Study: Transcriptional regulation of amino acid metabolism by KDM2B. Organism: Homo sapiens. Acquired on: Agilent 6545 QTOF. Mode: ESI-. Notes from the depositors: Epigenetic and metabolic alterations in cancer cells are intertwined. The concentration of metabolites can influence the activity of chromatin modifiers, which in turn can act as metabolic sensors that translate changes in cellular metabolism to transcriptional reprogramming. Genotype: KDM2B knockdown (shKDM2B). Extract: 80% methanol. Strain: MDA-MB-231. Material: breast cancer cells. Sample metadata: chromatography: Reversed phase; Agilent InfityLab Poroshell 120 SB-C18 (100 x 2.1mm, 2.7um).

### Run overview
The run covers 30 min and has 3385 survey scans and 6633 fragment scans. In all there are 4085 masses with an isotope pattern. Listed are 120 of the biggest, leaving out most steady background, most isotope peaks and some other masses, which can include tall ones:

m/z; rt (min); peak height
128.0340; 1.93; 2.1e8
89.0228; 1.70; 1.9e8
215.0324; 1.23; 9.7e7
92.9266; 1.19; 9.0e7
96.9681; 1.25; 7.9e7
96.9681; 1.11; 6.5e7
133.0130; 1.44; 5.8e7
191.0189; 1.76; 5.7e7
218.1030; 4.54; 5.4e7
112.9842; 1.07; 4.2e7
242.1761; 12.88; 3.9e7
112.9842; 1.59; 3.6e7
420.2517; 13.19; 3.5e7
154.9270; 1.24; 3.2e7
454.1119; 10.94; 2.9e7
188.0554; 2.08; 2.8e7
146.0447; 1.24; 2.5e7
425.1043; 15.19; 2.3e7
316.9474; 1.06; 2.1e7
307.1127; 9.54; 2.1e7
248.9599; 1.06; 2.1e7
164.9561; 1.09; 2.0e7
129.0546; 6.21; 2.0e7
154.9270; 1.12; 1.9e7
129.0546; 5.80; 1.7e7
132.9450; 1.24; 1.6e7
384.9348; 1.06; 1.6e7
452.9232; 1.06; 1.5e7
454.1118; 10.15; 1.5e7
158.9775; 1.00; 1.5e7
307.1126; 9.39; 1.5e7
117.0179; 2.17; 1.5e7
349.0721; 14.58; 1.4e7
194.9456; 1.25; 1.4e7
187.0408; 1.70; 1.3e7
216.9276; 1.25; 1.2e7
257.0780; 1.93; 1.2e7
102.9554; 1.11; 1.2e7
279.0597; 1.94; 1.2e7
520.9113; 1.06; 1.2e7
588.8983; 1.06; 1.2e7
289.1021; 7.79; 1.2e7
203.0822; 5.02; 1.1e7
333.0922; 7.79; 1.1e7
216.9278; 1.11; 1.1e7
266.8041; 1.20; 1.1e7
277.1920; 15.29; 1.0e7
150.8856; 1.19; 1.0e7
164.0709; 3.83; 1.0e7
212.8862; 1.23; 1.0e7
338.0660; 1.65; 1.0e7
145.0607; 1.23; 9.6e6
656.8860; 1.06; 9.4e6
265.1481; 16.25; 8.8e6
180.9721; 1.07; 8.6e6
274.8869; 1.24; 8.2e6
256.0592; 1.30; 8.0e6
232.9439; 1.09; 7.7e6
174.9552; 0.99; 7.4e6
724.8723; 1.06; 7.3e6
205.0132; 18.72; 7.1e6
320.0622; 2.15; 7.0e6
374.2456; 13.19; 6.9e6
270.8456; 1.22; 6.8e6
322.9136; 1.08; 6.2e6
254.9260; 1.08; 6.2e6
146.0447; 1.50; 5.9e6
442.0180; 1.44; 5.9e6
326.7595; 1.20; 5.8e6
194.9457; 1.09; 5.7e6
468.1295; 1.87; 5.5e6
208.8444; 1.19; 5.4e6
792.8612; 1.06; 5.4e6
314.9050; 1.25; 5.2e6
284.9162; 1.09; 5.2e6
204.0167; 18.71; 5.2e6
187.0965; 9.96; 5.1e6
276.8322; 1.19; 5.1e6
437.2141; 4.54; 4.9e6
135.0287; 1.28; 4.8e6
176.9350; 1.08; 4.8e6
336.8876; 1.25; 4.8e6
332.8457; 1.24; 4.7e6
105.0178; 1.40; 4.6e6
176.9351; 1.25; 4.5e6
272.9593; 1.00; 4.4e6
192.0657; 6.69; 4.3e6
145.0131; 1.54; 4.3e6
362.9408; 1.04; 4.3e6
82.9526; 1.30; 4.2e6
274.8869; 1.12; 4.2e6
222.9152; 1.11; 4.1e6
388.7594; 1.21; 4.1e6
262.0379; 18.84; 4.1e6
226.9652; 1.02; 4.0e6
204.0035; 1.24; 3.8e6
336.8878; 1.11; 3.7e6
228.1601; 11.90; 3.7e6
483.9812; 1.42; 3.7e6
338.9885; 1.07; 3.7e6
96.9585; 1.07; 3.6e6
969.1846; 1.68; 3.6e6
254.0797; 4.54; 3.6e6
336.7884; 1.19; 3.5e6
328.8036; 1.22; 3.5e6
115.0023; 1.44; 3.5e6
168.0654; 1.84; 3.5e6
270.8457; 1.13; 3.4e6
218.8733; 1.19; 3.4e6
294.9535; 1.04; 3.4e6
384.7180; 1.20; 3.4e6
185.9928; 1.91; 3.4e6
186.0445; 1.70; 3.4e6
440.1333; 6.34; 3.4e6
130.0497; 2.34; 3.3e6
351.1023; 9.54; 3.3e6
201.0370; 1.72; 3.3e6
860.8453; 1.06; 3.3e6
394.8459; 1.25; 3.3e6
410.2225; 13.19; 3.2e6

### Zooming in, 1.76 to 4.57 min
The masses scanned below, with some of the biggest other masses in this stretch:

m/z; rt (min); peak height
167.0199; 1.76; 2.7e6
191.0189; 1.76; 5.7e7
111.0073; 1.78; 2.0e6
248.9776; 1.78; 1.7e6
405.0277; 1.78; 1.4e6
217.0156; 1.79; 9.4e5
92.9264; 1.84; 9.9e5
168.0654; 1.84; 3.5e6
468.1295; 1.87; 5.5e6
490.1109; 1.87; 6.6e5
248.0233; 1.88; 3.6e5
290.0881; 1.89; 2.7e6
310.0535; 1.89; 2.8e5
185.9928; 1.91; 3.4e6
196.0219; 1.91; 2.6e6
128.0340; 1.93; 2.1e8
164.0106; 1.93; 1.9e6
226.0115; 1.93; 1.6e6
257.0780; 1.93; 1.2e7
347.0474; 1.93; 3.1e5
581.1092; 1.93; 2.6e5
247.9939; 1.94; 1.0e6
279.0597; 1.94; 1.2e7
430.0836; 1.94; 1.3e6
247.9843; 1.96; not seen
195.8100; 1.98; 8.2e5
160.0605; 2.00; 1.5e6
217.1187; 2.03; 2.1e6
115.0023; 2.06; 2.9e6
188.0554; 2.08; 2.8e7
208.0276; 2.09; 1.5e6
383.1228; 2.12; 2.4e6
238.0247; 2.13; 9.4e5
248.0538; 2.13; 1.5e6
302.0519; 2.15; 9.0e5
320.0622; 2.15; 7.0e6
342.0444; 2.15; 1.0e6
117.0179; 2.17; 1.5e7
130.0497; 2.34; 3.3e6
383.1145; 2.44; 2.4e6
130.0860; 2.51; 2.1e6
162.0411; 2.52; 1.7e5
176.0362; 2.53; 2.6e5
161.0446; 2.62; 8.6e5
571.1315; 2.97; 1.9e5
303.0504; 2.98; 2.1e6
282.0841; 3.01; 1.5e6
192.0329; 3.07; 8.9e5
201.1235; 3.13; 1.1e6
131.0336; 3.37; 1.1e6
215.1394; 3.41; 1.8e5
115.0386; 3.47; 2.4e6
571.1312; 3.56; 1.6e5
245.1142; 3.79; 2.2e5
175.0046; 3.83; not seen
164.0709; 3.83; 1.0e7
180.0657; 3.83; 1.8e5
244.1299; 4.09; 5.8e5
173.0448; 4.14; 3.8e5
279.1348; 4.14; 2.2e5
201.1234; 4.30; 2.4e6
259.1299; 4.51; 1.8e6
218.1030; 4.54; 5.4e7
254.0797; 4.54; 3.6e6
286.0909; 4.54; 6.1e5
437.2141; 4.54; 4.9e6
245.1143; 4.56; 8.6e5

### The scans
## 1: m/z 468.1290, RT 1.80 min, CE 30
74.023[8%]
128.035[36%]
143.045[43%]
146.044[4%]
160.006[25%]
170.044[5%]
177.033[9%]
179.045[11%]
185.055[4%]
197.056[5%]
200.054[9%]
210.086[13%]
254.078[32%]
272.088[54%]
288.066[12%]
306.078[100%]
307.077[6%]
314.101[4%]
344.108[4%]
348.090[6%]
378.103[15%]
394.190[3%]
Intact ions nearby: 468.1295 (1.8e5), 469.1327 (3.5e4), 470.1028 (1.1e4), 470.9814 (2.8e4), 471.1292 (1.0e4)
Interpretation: Ion C16H26N3O11S-, likely [M-H]- of C16H27N3O11S; structure open. Likely class: Carboxylic acids and derivatives.
Assigned peaks: 348.090 C13H18NO10- | 307.077 C10H15N2O9- | 306.078 C15H16NO4S- | 288.066 C6H14N3O10- | 272.088 C10H14N3O6- | 254.078 C12H14O6-• | 210.086 C9H12N3O3- | 200.054 C8H10NO5- | 197.056 C8H9N2O4- | 179.045 C8H7N2O3- | 170.044 C7H8NO4- | 160.006 C5H6NO3S- | 146.044 C5H8NO4- | 143.045 C5H7N2O3- | 128.035 C5H6NO3- | 74.023 C2H4NO2-

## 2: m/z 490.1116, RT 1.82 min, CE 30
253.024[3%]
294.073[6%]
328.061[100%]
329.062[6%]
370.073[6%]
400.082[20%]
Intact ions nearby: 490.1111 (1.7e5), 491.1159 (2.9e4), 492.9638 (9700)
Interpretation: Comes out with scan 1, and the two masses fit one molecule, C16H27N3O11S, as [M-H]- there and [M+Na-2H]- here. The ion is then C16H25N3NaO11S-.
Assigned peaks: 400.082 C14H19NNaO11- (loss of C2H6N2S) | 370.073 C13H17NNaO10-

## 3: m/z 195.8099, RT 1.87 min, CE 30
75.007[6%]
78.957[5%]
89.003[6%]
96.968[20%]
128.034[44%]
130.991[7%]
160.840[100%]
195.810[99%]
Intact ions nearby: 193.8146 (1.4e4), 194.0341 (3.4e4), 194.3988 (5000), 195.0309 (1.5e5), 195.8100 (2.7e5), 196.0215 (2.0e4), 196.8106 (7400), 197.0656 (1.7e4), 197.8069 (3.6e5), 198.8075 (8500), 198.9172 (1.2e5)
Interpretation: Likely inorganic or metal-containing ion.

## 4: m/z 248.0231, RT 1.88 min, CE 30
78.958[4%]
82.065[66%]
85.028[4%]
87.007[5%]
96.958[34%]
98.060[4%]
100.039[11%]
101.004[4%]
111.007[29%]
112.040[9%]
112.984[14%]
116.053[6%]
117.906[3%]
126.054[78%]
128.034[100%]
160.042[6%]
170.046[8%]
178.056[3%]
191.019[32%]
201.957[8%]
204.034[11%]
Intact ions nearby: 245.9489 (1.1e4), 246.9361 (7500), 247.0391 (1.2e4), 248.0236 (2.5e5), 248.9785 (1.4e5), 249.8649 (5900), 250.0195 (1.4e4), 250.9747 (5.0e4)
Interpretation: No annotation.

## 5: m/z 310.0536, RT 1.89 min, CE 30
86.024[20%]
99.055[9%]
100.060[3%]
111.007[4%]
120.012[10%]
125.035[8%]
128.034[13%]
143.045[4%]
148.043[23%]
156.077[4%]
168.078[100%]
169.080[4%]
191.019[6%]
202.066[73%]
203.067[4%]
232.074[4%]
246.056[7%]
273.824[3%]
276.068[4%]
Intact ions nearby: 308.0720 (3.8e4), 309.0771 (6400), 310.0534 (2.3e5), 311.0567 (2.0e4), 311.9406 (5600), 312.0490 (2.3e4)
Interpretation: No confident match or formula.

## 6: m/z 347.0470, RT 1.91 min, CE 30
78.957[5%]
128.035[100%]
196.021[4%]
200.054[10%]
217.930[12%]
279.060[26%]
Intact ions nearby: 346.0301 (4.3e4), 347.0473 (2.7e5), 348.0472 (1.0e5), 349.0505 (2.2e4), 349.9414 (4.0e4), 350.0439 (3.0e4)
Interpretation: No annotation.

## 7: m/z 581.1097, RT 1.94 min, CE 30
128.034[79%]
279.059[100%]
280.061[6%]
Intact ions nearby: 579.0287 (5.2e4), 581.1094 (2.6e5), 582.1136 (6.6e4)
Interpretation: Candidate ion formulas, none certain: C20H25N2O18-, score 0.13.

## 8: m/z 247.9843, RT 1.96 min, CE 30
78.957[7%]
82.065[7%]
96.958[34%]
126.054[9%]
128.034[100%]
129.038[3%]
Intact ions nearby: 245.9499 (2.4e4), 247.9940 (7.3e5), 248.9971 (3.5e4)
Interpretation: Likely inorganic or metal-containing ion.

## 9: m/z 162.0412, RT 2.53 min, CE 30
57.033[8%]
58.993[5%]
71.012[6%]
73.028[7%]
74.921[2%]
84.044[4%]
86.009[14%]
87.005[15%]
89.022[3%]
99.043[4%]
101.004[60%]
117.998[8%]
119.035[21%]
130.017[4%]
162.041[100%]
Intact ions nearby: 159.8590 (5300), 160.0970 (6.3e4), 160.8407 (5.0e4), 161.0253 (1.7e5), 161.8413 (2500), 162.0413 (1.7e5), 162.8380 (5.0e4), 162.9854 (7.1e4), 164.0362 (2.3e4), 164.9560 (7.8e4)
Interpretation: Likely magnesium adduct ion: MgC7H8NO2-.

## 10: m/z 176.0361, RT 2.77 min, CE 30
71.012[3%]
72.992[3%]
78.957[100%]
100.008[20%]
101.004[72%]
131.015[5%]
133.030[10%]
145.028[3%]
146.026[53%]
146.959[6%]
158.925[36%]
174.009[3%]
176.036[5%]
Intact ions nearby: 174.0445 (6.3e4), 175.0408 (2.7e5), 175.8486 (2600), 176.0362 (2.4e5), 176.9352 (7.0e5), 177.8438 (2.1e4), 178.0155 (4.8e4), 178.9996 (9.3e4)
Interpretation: Precursor loses HNCO to 133.030, C2H5NO2 to 101.004.

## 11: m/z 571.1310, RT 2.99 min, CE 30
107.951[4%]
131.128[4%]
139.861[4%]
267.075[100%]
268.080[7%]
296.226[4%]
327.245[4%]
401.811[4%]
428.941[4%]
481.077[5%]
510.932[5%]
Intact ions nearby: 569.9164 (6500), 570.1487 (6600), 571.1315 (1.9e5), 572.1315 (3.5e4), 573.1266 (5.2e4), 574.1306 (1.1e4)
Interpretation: Ion formula C20H24ClN8O10-; adduct and structure open. Another ion of the same compound would help confirm this.

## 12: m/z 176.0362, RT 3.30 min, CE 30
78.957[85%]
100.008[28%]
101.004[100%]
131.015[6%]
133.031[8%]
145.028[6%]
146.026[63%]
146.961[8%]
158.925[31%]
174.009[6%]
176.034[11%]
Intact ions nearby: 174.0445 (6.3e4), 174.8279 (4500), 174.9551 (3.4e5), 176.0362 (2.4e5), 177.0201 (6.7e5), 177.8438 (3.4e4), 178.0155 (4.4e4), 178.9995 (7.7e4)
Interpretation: Precursor loses CH2O to 146.026, C2H5NO2 to 101.004.

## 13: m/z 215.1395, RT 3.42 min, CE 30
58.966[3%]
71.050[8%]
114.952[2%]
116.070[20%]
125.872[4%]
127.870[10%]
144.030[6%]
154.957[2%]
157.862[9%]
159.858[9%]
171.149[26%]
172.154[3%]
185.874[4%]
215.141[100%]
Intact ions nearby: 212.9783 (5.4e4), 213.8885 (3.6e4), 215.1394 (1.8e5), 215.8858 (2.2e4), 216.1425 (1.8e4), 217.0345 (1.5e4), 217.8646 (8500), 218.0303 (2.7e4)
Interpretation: Precursor loses CO2 to 171.149.

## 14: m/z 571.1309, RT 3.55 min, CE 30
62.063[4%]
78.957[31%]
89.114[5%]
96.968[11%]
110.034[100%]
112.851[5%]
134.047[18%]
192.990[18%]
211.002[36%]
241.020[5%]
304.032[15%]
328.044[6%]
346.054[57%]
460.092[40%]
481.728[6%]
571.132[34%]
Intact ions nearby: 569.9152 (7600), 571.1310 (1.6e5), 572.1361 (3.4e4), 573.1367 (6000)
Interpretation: Ion formula C19H24N8O11P-; adduct and structure open. Likely class: Pyrimidine nucleotides.
Assigned peaks: 571.132 C19H24N8O11P- (precursor) | 304.032 C9H11N3O7P- | 134.047 C5H4N5- | 110.034 C4H4N3O- | 96.968 H2O4P-

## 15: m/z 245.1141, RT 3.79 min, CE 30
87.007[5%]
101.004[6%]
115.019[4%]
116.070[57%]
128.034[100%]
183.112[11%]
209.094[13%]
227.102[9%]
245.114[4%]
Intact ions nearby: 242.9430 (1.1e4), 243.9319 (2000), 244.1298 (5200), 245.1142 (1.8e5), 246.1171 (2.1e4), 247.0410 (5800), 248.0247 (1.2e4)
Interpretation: Ion formula C10H17N2O5-; adduct and structure open. Likely class: Carboxylic acids and derivatives.
Assigned peaks: 245.114 C10H17N2O5- (precursor) | 227.102 C10H15N2O4- (loss of H2O) | 183.112 C9H15N2O2- (loss of CH2O3) | 128.034 C5H6NO3- | 116.070 C5H10NO2- | 87.007 C3H3O3-

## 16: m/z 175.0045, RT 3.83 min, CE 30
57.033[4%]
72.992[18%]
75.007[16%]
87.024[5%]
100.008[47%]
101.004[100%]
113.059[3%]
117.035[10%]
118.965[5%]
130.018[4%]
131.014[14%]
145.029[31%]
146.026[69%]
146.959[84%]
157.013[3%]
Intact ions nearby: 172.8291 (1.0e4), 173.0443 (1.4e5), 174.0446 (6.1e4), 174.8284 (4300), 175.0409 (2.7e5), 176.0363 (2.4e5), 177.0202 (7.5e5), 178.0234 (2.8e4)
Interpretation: Precursor loses CO2 to 131.014, C2H2O3 to 101.004.

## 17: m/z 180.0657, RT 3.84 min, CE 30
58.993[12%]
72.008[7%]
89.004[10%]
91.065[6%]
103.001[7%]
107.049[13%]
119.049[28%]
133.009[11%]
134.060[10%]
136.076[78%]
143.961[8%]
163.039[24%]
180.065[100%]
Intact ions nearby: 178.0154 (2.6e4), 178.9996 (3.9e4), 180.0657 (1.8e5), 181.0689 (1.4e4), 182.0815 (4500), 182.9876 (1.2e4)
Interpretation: Ion formula C9H10NO3-; adduct and structure open.
Assigned peaks: 180.065 C9H10NO3- (precursor) | 163.039 C9H7O3- (loss of NH3) | 136.076 C8H10NO- (loss of CO2) | 134.060 C8H8NO- (loss of CH2O2) | 119.049 C8H7O- (loss of CH3NO2) | 107.049 C7H7O- (loss of C2H3NO2) | 72.008 C2H2NO2-

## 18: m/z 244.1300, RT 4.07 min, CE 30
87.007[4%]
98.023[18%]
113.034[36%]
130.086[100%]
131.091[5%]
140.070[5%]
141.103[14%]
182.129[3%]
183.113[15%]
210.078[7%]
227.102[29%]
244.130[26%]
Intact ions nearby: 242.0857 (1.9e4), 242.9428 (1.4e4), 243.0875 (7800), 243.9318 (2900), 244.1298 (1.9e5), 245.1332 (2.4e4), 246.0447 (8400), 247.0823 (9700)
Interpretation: Ion formula C10H18N3O4-; adduct and structure open. Likely class: Carboxylic acids and derivatives.
Assigned peaks: 244.130 C10H18N3O4- (precursor) | 227.102 C10H15N2O4- (loss of NH3) | 183.113 C9H15N2O2- (loss of CH3NO2) | 141.103 C7H13N2O- | 140.070 C7H10NO2- | 130.086 C6H12NO2- | 113.034 C4H5N2O2- | 87.007 C3H3O3-

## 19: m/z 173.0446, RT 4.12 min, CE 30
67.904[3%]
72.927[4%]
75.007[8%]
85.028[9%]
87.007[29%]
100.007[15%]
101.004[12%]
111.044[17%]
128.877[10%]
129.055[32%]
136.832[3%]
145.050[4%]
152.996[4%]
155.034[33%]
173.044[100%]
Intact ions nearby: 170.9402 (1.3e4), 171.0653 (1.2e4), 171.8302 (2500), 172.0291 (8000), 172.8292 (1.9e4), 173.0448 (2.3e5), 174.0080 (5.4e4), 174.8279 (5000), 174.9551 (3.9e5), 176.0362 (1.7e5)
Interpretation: Ion C7H9O5-, likely [M-H]- of C7H10O5; structure open.
Ranked candidates for C7H10O5 [M-H]-: 3,4,5-trihydroxycyclohex-2-ene-1-carboxylic acid, O=C(O)C1C=C(O)C(O)C(O)C1 (6%) | shikimic acid, O=C(O)C1=CC(O)C(O)C(O)C1 (4%) | none of these (90%)
Assigned peaks: 173.044 C7H9O5- (precursor) | 155.034 C7H7O4- (loss of H2O) | 145.050 C6H9O4- (loss of CO) | 129.055 C6H9O3- (loss of CO2) | 111.044 C6H7O2- (loss of CH2O3) | 87.007 C3H3O3- (loss of C4H6O2) | 85.028 C4H5O2- (loss of C3H4O3) | 75.007 C2H3O3- (loss of C5H6O2)

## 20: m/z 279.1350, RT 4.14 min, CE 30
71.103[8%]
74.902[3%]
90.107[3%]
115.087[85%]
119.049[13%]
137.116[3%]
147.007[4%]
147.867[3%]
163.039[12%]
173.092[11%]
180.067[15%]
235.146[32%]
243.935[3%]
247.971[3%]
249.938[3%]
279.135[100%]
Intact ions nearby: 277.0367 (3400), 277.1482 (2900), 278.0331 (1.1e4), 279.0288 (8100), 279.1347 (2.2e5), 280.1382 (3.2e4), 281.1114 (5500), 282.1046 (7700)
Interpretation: [M-H]- of Val-Tyr (C14H20N2O4); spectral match. CC(C)C(N)C(=O)NC(Cc1ccc(O)cc1)C(=O)O. (Organic acids and derivatives / Carboxylic acids and derivatives).
Assigned peaks: 279.135 C14H19N2O4- (precursor) | 180.067 C12H8N2-• | 173.092 C7H13N2O3- (piece *C(NC(=O)C(N)C(C)C)C(=O)O) | 163.039 C9H7O3- (piece *C(Cc1ccc(O)cc1)C(=O)O) | 119.049 C8H7O- | 115.087 C5H11N2O- (piece *NC(=O)C(N)C(C)C)

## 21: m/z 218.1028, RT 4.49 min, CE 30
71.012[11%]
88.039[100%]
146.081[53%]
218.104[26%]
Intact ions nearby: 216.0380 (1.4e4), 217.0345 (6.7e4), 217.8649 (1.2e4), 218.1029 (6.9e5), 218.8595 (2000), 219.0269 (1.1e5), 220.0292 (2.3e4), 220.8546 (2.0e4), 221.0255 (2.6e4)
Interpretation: pantothenic acid, CC(C)(CO)C(O)C(=O)NCCC(=O)O; C9H17NO5, [M-H]-. No standard was run. Likely class: Organooxygen compounds.
Ranked candidates for C9H17NO5 [M-H]-: pantothenic acid, CC(C)(CO)C(O)C(=O)NCCC(=O)O (97%) | none of these (3%)
Assigned peaks: 218.104 C9H16NO5- (precursor) | 146.081 C6H12NO3- (piece *NC(=O)C(O)C(C)(C)CO) | 88.039 C3H6NO2-

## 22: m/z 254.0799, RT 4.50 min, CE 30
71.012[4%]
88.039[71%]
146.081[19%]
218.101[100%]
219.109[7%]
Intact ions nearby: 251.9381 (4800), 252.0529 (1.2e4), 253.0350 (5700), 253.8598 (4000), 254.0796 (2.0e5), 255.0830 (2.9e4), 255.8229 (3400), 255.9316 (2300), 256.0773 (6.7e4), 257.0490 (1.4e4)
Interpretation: Comes out with scan 21, and the two masses fit one molecule, C9H17NO5, as [M-H]- there and [M+Cl]- here. pantothenic acid, CC(C)(CO)C(O)C(=O)NCCC(=O)O; C9H17NO5, [M+Cl]-. No standard was run. Likely class: Organooxygen compounds.
Ranked candidates for C9H17NO5 [M+Cl]-: pantothenic acid, CC(C)(CO)C(O)C(=O)NCCC(=O)O (97%) | none of these (3%)
Assigned peaks: 218.101 C9H16NO5- (loss of HCl) | 146.081 C6H12NO3- (piece *NC(=O)C(O)C(C)(C)CO) | 88.039 C3H6NO2-

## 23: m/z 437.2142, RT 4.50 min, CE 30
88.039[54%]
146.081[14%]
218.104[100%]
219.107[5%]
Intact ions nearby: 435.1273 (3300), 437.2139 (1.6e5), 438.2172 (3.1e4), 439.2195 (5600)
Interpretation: Comes out with scan 21, and the two masses fit one molecule, C9H17NO5, as [M-H]- there and [2M-H]- here. The ion is then C18H33N2O10-.
Assigned peaks: 218.104 C12H14N2O2-• | 146.081 C6H12NO3- | 88.039 C3H6NO2-

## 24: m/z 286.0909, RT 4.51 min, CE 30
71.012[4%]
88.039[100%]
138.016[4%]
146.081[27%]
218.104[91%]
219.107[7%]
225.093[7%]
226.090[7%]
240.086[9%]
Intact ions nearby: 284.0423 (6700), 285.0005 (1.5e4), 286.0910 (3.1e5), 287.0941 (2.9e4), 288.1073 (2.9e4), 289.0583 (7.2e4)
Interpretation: Comes out with scan 21, and the two masses fit one molecule, C9H17NO5, as [M-H]- there and [M-H+HCOONa]- here. That would make the ion C10H17NNaO7-.
Assigned peaks: 146.081 C6H12NO3- | 88.039 C3H6NO2-

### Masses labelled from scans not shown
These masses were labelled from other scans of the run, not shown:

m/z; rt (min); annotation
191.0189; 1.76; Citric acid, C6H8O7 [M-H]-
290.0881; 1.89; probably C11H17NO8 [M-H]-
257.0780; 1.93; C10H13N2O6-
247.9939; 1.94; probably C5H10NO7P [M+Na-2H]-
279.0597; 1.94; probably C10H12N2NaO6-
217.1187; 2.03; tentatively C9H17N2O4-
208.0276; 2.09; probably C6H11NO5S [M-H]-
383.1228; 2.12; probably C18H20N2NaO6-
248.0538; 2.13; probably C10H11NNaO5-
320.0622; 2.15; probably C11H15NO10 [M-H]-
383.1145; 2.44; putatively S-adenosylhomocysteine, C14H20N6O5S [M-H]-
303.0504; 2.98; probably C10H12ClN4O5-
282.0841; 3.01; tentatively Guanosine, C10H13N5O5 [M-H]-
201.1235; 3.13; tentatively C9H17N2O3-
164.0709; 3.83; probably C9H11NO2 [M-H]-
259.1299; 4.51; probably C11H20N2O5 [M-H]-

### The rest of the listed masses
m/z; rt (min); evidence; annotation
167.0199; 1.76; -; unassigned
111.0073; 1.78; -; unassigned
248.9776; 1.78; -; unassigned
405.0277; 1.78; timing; probably [2M+Na-2H]- of the molecule that gives 191.0189 (Citric acid)
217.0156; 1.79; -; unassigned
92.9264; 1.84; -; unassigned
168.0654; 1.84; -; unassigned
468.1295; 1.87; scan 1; probably C16H27N3O11S [M-H]-
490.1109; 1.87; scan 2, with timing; probably [M+Na-2H]- of the molecule that gives 468.1295 (C16H27N3O11S)
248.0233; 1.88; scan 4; unassigned
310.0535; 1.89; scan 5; unassigned
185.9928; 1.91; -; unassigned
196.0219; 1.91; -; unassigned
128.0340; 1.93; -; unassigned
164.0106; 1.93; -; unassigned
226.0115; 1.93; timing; probably [M-H]- of the molecule that gives 247.9939 (C5H10NO7P)
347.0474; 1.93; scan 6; unassigned
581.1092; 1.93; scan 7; unassigned
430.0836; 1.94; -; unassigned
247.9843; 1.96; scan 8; probably an inorganic or metal-containing ion (not in the survey scan, so doubtful)
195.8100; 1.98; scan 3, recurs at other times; probably an inorganic or metal-containing ion (perhaps background, or a peak's tail)
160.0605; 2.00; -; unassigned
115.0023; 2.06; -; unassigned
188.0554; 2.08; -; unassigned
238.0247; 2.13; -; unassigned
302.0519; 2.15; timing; probably [M-H-H2O]- of the molecule that gives 320.0622 (C11H15NO10)
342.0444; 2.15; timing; probably [M+Na-2H]- of the molecule that gives 320.0622 (C11H15NO10)
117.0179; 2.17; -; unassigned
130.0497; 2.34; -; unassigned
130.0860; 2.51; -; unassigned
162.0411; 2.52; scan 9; probably a magnesium adduct ion
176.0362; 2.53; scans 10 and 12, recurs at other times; unassigned (perhaps background, or a peak's tail)
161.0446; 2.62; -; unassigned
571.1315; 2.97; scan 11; probably C20H24ClN8O10-
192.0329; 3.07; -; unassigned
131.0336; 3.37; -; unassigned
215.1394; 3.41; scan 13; unassigned
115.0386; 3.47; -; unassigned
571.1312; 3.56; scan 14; C19H24N8O11P-
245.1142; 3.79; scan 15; C10H17N2O5-
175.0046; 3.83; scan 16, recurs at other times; unassigned (perhaps background, or a peak's tail)
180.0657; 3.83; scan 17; C9H10NO3-
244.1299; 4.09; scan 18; C10H18N3O4-
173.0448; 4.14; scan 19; probably C7H10O5 [M-H]-
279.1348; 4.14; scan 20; putatively Val-Tyr, C14H20N2O4 [M-H]-
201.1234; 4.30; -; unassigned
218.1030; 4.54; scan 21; pantothenic acid, C9H17NO5 [M-H]-
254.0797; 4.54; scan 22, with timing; probably [M+Cl]- of the molecule that gives 218.1030 (pantothenic acid)
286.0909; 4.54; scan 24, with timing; probably [M-H+HCOONa]- of the molecule that gives 218.1030 (pantothenic acid)
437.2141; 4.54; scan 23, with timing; probably [2M-H]- of the molecule that gives 218.1030 (pantothenic acid)
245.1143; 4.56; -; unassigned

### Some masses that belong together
- At 1.76 min, 2 masses probably come from one molecule, Citric acid (C6H8O7): 191.0189 [M-H]- and 405.0277 [2M+Na-2H]-.
- At 1.87 min, 2 masses probably come from one molecule, C16H27N3O11S: 468.1295 [M-H]- and 490.1109 [M+Na-2H]-.
- At 1.94 min, 2 masses probably come from one molecule, C5H10NO7P: 247.9939 [M+Na-2H]- and 226.0115 [M-H]-.
- At 2.15 min, 3 masses probably come from one molecule, C11H15NO10: 320.0622 [M-H]-, 342.0444 [M+Na-2H]- and 302.0519 [M-H-H2O]-.
- At 4.54 min, 4 masses probably come from one molecule, pantothenic acid (C9H17NO5): 218.1030 [M-H]-, 254.0797 [M+Cl]-, 286.0909 [M-H+HCOONa]- and 437.2141 [2M-H]-.